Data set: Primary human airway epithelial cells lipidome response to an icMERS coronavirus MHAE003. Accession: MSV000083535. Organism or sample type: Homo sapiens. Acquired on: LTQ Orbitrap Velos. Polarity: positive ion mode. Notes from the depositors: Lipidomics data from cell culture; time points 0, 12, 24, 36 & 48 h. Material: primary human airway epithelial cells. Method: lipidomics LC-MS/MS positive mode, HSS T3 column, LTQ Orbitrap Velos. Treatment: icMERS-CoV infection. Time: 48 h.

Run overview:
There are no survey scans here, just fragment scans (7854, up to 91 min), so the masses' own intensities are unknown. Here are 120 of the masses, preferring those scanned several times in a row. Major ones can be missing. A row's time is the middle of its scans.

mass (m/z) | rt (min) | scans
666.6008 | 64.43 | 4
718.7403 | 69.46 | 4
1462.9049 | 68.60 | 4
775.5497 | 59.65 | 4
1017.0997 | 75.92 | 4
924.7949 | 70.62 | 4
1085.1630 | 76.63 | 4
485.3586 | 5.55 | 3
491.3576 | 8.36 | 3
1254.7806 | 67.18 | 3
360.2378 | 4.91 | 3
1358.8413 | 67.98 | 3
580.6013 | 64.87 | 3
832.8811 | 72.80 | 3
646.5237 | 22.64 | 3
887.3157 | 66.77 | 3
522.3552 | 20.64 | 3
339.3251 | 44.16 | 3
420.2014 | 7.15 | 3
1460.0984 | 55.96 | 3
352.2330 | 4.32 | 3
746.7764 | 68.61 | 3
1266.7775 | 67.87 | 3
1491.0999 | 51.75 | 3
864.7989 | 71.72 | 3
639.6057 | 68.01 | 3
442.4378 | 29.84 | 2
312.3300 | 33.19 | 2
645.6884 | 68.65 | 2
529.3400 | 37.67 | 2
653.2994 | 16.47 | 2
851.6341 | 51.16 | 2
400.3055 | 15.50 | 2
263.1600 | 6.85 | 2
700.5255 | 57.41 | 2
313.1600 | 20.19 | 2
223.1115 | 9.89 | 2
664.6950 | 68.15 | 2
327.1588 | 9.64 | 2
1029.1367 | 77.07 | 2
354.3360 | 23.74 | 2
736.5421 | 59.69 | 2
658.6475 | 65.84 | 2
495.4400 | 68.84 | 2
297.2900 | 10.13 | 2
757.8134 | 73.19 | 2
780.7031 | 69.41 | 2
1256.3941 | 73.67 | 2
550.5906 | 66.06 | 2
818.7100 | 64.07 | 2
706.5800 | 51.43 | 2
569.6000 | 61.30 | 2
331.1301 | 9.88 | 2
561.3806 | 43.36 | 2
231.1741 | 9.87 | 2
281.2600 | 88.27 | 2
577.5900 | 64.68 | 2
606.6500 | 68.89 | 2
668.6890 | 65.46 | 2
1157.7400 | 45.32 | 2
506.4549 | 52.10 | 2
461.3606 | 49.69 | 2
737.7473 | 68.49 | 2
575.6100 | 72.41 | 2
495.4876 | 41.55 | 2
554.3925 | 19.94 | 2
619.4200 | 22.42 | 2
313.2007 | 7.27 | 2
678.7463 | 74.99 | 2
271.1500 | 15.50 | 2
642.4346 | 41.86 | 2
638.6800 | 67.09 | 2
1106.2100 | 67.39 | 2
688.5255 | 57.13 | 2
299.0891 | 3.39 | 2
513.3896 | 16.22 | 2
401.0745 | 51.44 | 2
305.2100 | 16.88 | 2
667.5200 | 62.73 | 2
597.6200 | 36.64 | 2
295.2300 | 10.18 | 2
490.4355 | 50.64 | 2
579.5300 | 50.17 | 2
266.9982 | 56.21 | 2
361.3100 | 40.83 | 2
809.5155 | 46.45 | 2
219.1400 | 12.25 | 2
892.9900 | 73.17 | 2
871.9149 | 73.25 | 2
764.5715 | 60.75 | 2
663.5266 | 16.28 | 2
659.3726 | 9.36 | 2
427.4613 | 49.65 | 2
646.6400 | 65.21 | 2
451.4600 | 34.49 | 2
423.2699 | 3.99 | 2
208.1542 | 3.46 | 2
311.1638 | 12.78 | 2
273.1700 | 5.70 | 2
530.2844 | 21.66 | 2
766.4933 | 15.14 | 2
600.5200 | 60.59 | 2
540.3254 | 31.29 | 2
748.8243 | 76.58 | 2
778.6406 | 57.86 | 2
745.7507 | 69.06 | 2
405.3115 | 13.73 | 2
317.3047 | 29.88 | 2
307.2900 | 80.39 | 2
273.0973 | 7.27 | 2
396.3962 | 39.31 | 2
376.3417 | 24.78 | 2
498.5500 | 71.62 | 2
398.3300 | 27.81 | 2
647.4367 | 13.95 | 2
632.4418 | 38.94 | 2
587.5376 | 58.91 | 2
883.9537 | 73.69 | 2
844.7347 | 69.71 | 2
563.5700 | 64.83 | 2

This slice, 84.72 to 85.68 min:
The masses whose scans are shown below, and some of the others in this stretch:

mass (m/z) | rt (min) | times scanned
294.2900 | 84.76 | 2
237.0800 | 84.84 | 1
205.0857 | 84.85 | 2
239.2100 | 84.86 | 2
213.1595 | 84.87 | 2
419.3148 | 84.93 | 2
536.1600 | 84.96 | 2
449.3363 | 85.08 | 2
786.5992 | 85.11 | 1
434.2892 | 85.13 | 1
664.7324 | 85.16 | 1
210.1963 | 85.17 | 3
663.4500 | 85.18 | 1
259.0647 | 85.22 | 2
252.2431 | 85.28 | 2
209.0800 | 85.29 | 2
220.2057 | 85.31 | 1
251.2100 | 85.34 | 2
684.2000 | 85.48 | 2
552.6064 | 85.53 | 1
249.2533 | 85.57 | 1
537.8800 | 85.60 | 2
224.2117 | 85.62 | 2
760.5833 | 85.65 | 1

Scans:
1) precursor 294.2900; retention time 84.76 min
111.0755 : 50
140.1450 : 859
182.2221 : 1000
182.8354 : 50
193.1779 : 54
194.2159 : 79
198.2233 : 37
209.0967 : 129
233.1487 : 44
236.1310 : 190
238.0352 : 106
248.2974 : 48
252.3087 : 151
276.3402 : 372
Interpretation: Ion formula C18H36N3+; adduct and structure open. This scan alone may not settle the call. Much of the strong signal is not assigned to this ion.

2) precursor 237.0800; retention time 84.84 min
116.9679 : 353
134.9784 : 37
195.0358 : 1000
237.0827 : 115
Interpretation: Likely inorganic or metal-containing ion.

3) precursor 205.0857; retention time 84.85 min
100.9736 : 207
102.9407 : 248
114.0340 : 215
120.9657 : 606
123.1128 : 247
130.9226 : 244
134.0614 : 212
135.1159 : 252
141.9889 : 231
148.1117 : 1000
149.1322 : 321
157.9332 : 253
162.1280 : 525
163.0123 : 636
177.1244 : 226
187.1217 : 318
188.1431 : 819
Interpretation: Unknown.

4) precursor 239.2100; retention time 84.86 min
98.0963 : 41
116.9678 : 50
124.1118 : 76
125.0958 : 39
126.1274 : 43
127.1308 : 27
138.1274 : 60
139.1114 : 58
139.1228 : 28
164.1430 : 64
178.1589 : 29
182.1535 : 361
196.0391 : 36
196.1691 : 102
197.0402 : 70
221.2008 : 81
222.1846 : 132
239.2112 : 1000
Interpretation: Ion formula C14H27N2O+; adduct and structure open.
Peaks:
  98.0963 C6H12N+
  124.1118 C8H14N+
  125.0958 C8H13O+
  126.1274 C8H16N+
  138.1274 C9H16N+
  139.1114 C9H15O+
  139.1228 C8H15N2+
  164.1430 C11H18N+ (C3H9NO lost)
  178.1589 C12H20N+ (C2H7NO lost)
  182.1535 C11H20NO+ (C3H7N lost)
  196.1691 C12H22NO+ (C2H5N lost)
  221.2008 C14H25N2+ (H2O lost)
  222.1846 C14H24NO+ (NH3 lost)
  239.2112 C14H27N2O+ precursor

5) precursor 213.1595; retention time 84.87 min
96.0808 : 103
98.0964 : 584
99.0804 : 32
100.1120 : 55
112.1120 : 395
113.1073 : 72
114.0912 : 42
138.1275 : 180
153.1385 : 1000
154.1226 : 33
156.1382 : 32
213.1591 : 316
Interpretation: C11H21N2O2+; most likely C11H20N2O2 as [M+H]+. No structure assigned.
Peaks:
  96.0808 C6H10N+
  98.0964 C6H12N+
  100.1120 C6H14N+
  112.1120 C7H14N+
  113.1073 C6H13N2+
  114.0912 C6H12NO+ (C5H9NO lost)
  138.1275 C9H16N+ (C2H5NO2 lost)
  153.1385 C9H17N2+ (C2H4O2 lost)
  213.1591 C11H21N2O2+ precursor

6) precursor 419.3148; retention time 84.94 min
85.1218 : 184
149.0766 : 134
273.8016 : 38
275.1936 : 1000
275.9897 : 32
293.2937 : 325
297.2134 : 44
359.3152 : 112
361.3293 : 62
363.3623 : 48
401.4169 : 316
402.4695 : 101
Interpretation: Tentative composition C26H43O4+. This scan alone may not settle the call. Much of the strong signal is not assigned to this ion.

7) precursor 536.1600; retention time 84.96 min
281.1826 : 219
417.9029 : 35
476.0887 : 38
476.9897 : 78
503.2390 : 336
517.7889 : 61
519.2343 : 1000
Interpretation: Likely siloxane background ion. This scan alone may not settle the call.

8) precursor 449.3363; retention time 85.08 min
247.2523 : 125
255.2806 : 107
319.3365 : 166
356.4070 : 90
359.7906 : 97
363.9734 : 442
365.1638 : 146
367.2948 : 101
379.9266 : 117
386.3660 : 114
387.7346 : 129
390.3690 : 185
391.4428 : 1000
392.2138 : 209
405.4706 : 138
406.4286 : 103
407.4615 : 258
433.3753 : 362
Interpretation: Tentative composition C26H45N2O4+. This scan alone may not settle the call. Much of the strong signal is not assigned to this ion.

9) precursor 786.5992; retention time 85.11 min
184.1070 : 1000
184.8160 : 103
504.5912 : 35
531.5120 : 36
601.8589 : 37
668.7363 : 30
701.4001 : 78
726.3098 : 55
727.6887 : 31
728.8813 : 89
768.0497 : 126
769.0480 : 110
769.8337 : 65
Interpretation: Tentative composition C44H85NO8P+. Much of the strong signal is not assigned to this ion.

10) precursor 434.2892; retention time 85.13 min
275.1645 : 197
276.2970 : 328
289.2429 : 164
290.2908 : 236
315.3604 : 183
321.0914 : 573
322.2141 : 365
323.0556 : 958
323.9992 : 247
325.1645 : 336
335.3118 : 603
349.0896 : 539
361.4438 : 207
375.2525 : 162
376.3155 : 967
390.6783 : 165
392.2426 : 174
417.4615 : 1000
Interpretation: Tentative composition C25H40NO5+. Much of the strong signal is not assigned to this ion.

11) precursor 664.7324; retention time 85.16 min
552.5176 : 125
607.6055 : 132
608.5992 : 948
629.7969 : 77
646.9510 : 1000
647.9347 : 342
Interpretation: Likely inorganic or metal-containing ion.

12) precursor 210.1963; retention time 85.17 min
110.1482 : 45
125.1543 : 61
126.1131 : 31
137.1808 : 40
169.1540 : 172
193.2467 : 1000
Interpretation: Tentative composition C12H24N3+. This scan alone may not settle the call. Much of the strong signal is not assigned to this ion.

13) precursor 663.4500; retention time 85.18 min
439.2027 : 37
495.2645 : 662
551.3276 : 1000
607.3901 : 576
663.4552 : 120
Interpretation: [M+H]+ of C42H63O4P, probably Tris(2,4-di-tert-butylphenyl)phosphate, CC(C)(C)c1ccc(OP(=O)(Oc2ccc(C(C)(C)C)cc2C(C)(C)C)Oc2ccc(C(C)(C)C)cc2C(C)(C)C)c(C(C)(C)C)c1. Class: Organic phosphoric acids and derivatives.
Ranked candidates for C42H63O4P [M+H]+:
  Tris(2,4-di-tert-butylphenyl)phosphate, CC(C)(C)c1ccc(OP(=O)(Oc2ccc(C(C)(C)C)cc2C(C)(C)C)Oc2ccc(C(C)(C)C)cc2C(C)(C)C)c(C(C)(C)C)c1, p=80%
  tris(3,5-ditert-butylphenyl) phosphate, CC(C)(C)c1cc(OP(=O)(Oc2cc(C(C)(C)C)cc(C(C)(C)C)c2)Oc2cc(C(C)(C)C)cc(C(C)(C)C)c2)cc(C(C)(C)C)c1, p=4%
  not listed, p=16%
Peaks:
  495.2645 C30H40O4P+
  551.3276 C34H48O4P+
  607.3901 C38H56O4P+ (C4H8 lost)
  663.4552 C42H64O4P+ precursor

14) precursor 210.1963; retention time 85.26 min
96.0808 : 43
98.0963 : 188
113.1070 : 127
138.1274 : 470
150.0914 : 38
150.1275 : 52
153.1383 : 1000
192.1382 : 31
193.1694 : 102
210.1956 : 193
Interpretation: C12H24N3+; most likely C12H23N3 as [M+H]+. No structure assigned.
Peaks:
  96.0808 C6H10N+
  98.0963 C6H12N+
  113.1070 C6H13N2+ (C6H11N lost)
  138.1274 C9H16N+ (C3H8N2 lost)
  150.1275 C10H16N+ (C2H8N2 lost)
  153.1383 C9H17N2+ (C3H7N lost)
  193.1694 C12H21N2+ (NH3 lost)
  210.1956 C12H24N3+ precursor

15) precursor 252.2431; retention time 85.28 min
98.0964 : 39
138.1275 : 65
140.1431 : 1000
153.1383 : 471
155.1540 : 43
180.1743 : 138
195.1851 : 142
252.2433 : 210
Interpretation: C15H30N3+; most likely C15H29N3 as [M+H]+. No structure assigned.
Peaks:
  138.1275 C9H16N+
  140.1431 C9H18N+
  153.1383 C9H17N2+ (C6H13N lost)
  155.1540 C9H19N2+ (C6H11N lost)
  180.1743 C12H22N+ (C3H8N2 lost)
  195.1851 C12H23N2+ (C3H7N lost)
  252.2433 C15H30N3+ precursor

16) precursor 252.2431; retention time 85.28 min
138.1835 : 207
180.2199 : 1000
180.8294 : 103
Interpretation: Ion formula C15H30N3+; adduct and structure open. This scan alone may not settle the call. Much of the strong signal is not assigned to this ion.

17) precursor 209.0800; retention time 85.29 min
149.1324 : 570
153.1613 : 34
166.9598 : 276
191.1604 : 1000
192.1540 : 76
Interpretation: Tentative composition C11H13O4+. Much of the strong signal is not assigned to this ion.

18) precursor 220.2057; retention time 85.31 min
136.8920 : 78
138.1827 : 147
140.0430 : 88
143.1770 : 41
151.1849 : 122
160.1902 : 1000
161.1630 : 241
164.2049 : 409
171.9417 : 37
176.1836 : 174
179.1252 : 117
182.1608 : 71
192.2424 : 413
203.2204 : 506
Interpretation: Tentative composition C15H26N+. This scan alone may not settle the call. Much of the strong signal is not assigned to this ion.

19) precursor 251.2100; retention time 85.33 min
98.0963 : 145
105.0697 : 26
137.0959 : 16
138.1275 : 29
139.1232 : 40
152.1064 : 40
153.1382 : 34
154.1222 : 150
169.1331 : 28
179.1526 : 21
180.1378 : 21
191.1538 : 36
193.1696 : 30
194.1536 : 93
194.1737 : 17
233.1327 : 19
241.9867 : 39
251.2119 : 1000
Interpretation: Formula candidates: C15H27N2O+ 0.69. The first would be C15H26N2O as [M+H]+. If C15H27N2O+: assigned ions: 194.1536 C12H20NO+, 193.1696 C12H21N2+, 191.1538 C12H19N2+, 180.1378 C11H18NO+, 169.1331 C9H17N2O+, 154.1222 C9H16NO+, 153.1382 C9H17N2+, 152.1064 C9H14NO+, 139.1232 C8H15N2+, 138.1275 C9H16N+, 137.0959 C9H13O+, 105.0697 C8H9+, 98.0963 C6H12N+.

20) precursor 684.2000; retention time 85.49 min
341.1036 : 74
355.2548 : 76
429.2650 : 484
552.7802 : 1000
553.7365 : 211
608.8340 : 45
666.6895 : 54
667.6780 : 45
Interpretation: Likely siloxane background ion. This scan alone may not settle the call.

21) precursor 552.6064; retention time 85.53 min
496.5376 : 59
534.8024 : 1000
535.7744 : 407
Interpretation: Likely inorganic or metal-containing ion. This scan alone may not settle the call.

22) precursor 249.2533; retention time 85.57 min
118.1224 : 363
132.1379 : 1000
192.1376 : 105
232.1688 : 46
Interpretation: By mass alone: 132.1379 C7H18NO+, 118.1224 C6H16NO+.

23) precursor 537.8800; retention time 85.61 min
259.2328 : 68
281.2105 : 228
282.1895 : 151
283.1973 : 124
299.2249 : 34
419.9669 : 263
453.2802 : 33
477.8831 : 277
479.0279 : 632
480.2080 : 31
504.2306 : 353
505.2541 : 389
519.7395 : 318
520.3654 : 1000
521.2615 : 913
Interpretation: Likely inorganic or metal-containing ion. This scan alone may not settle the call.

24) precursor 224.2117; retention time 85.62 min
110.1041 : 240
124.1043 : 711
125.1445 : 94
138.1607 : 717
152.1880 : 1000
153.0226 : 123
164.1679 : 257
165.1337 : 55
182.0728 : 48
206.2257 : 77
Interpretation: Ion formula C13H26N3+; adduct and structure open. This scan alone may not settle the call. Much of the strong signal is not assigned to this ion.

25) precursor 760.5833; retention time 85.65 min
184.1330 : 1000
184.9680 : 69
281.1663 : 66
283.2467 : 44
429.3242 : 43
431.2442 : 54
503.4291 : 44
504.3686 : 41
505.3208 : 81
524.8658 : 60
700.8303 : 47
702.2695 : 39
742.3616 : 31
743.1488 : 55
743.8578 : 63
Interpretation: Tentatively the lipid PC 34:1 (C42H82NO8P, [M+H]+).
Peaks:
  184.1330 C10H18NO2+

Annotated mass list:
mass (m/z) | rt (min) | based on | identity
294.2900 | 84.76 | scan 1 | probably C18H36N3+ (the spectrum may be mixed)
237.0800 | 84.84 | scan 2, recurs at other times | probably an inorganic or metal-containing ion (perhaps background, or a peak's tail)
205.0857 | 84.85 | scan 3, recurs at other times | unassigned (perhaps background, or a peak's tail)
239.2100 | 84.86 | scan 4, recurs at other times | C14H27N2O+ (perhaps background, or a peak's tail)
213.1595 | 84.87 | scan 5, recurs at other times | probably C11H20N2O2 [M+H]+ (perhaps background, or a peak's tail)
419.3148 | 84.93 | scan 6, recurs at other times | tentatively C26H43O4+ (the spectrum may be mixed) (perhaps background, or a peak's tail)
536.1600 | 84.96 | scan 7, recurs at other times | probably a siloxane background ion (perhaps background, or a peak's tail)
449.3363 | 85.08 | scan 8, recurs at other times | tentatively C26H45N2O4+ (the spectrum may be mixed) (perhaps background, or a peak's tail)
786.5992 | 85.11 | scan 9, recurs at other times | tentatively C44H85NO8P+ (the spectrum may be mixed) (perhaps background, or a peak's tail)
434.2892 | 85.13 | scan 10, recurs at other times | tentatively C25H40NO5+ (the spectrum may be mixed) (perhaps background, or a peak's tail)
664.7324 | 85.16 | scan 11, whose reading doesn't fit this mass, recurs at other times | unassigned (perhaps background, or a peak's tail)
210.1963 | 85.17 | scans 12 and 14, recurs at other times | probably C12H23N3 [M+H]+ (perhaps background, or a peak's tail)
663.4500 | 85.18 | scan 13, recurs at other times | likely Tris(2,4-di-tert-butylphenyl)phosphate, C42H63O4P [M+H]+, usually a lab contaminant (perhaps background, or a peak's tail)
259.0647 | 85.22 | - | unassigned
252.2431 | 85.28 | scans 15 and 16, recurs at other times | probably C15H29N3 [M+H]+ (perhaps background, or a peak's tail)
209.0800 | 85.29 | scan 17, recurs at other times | tentatively C11H13O4+ (the spectrum may be mixed) (perhaps background, or a peak's tail)
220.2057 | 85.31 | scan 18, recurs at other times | tentatively C15H26N+ (the spectrum may be mixed) (perhaps background, or a peak's tail)
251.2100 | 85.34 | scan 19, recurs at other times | unassigned (perhaps background, or a peak's tail)
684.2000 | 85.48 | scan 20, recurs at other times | probably a siloxane background ion (perhaps background, or a peak's tail)
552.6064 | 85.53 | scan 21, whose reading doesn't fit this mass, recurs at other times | unassigned (perhaps background, or a peak's tail)
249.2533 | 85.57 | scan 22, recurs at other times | unassigned (perhaps background, or a peak's tail)
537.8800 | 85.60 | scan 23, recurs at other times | probably an inorganic or metal-containing ion (perhaps background, or a peak's tail)
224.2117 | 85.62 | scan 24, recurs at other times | probably C13H26N3+ (the spectrum may be mixed) (perhaps background, or a peak's tail)
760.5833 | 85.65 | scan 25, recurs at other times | tentatively PC 34:1, C42H82NO8P [M+H]+ (perhaps background, or a peak's tail)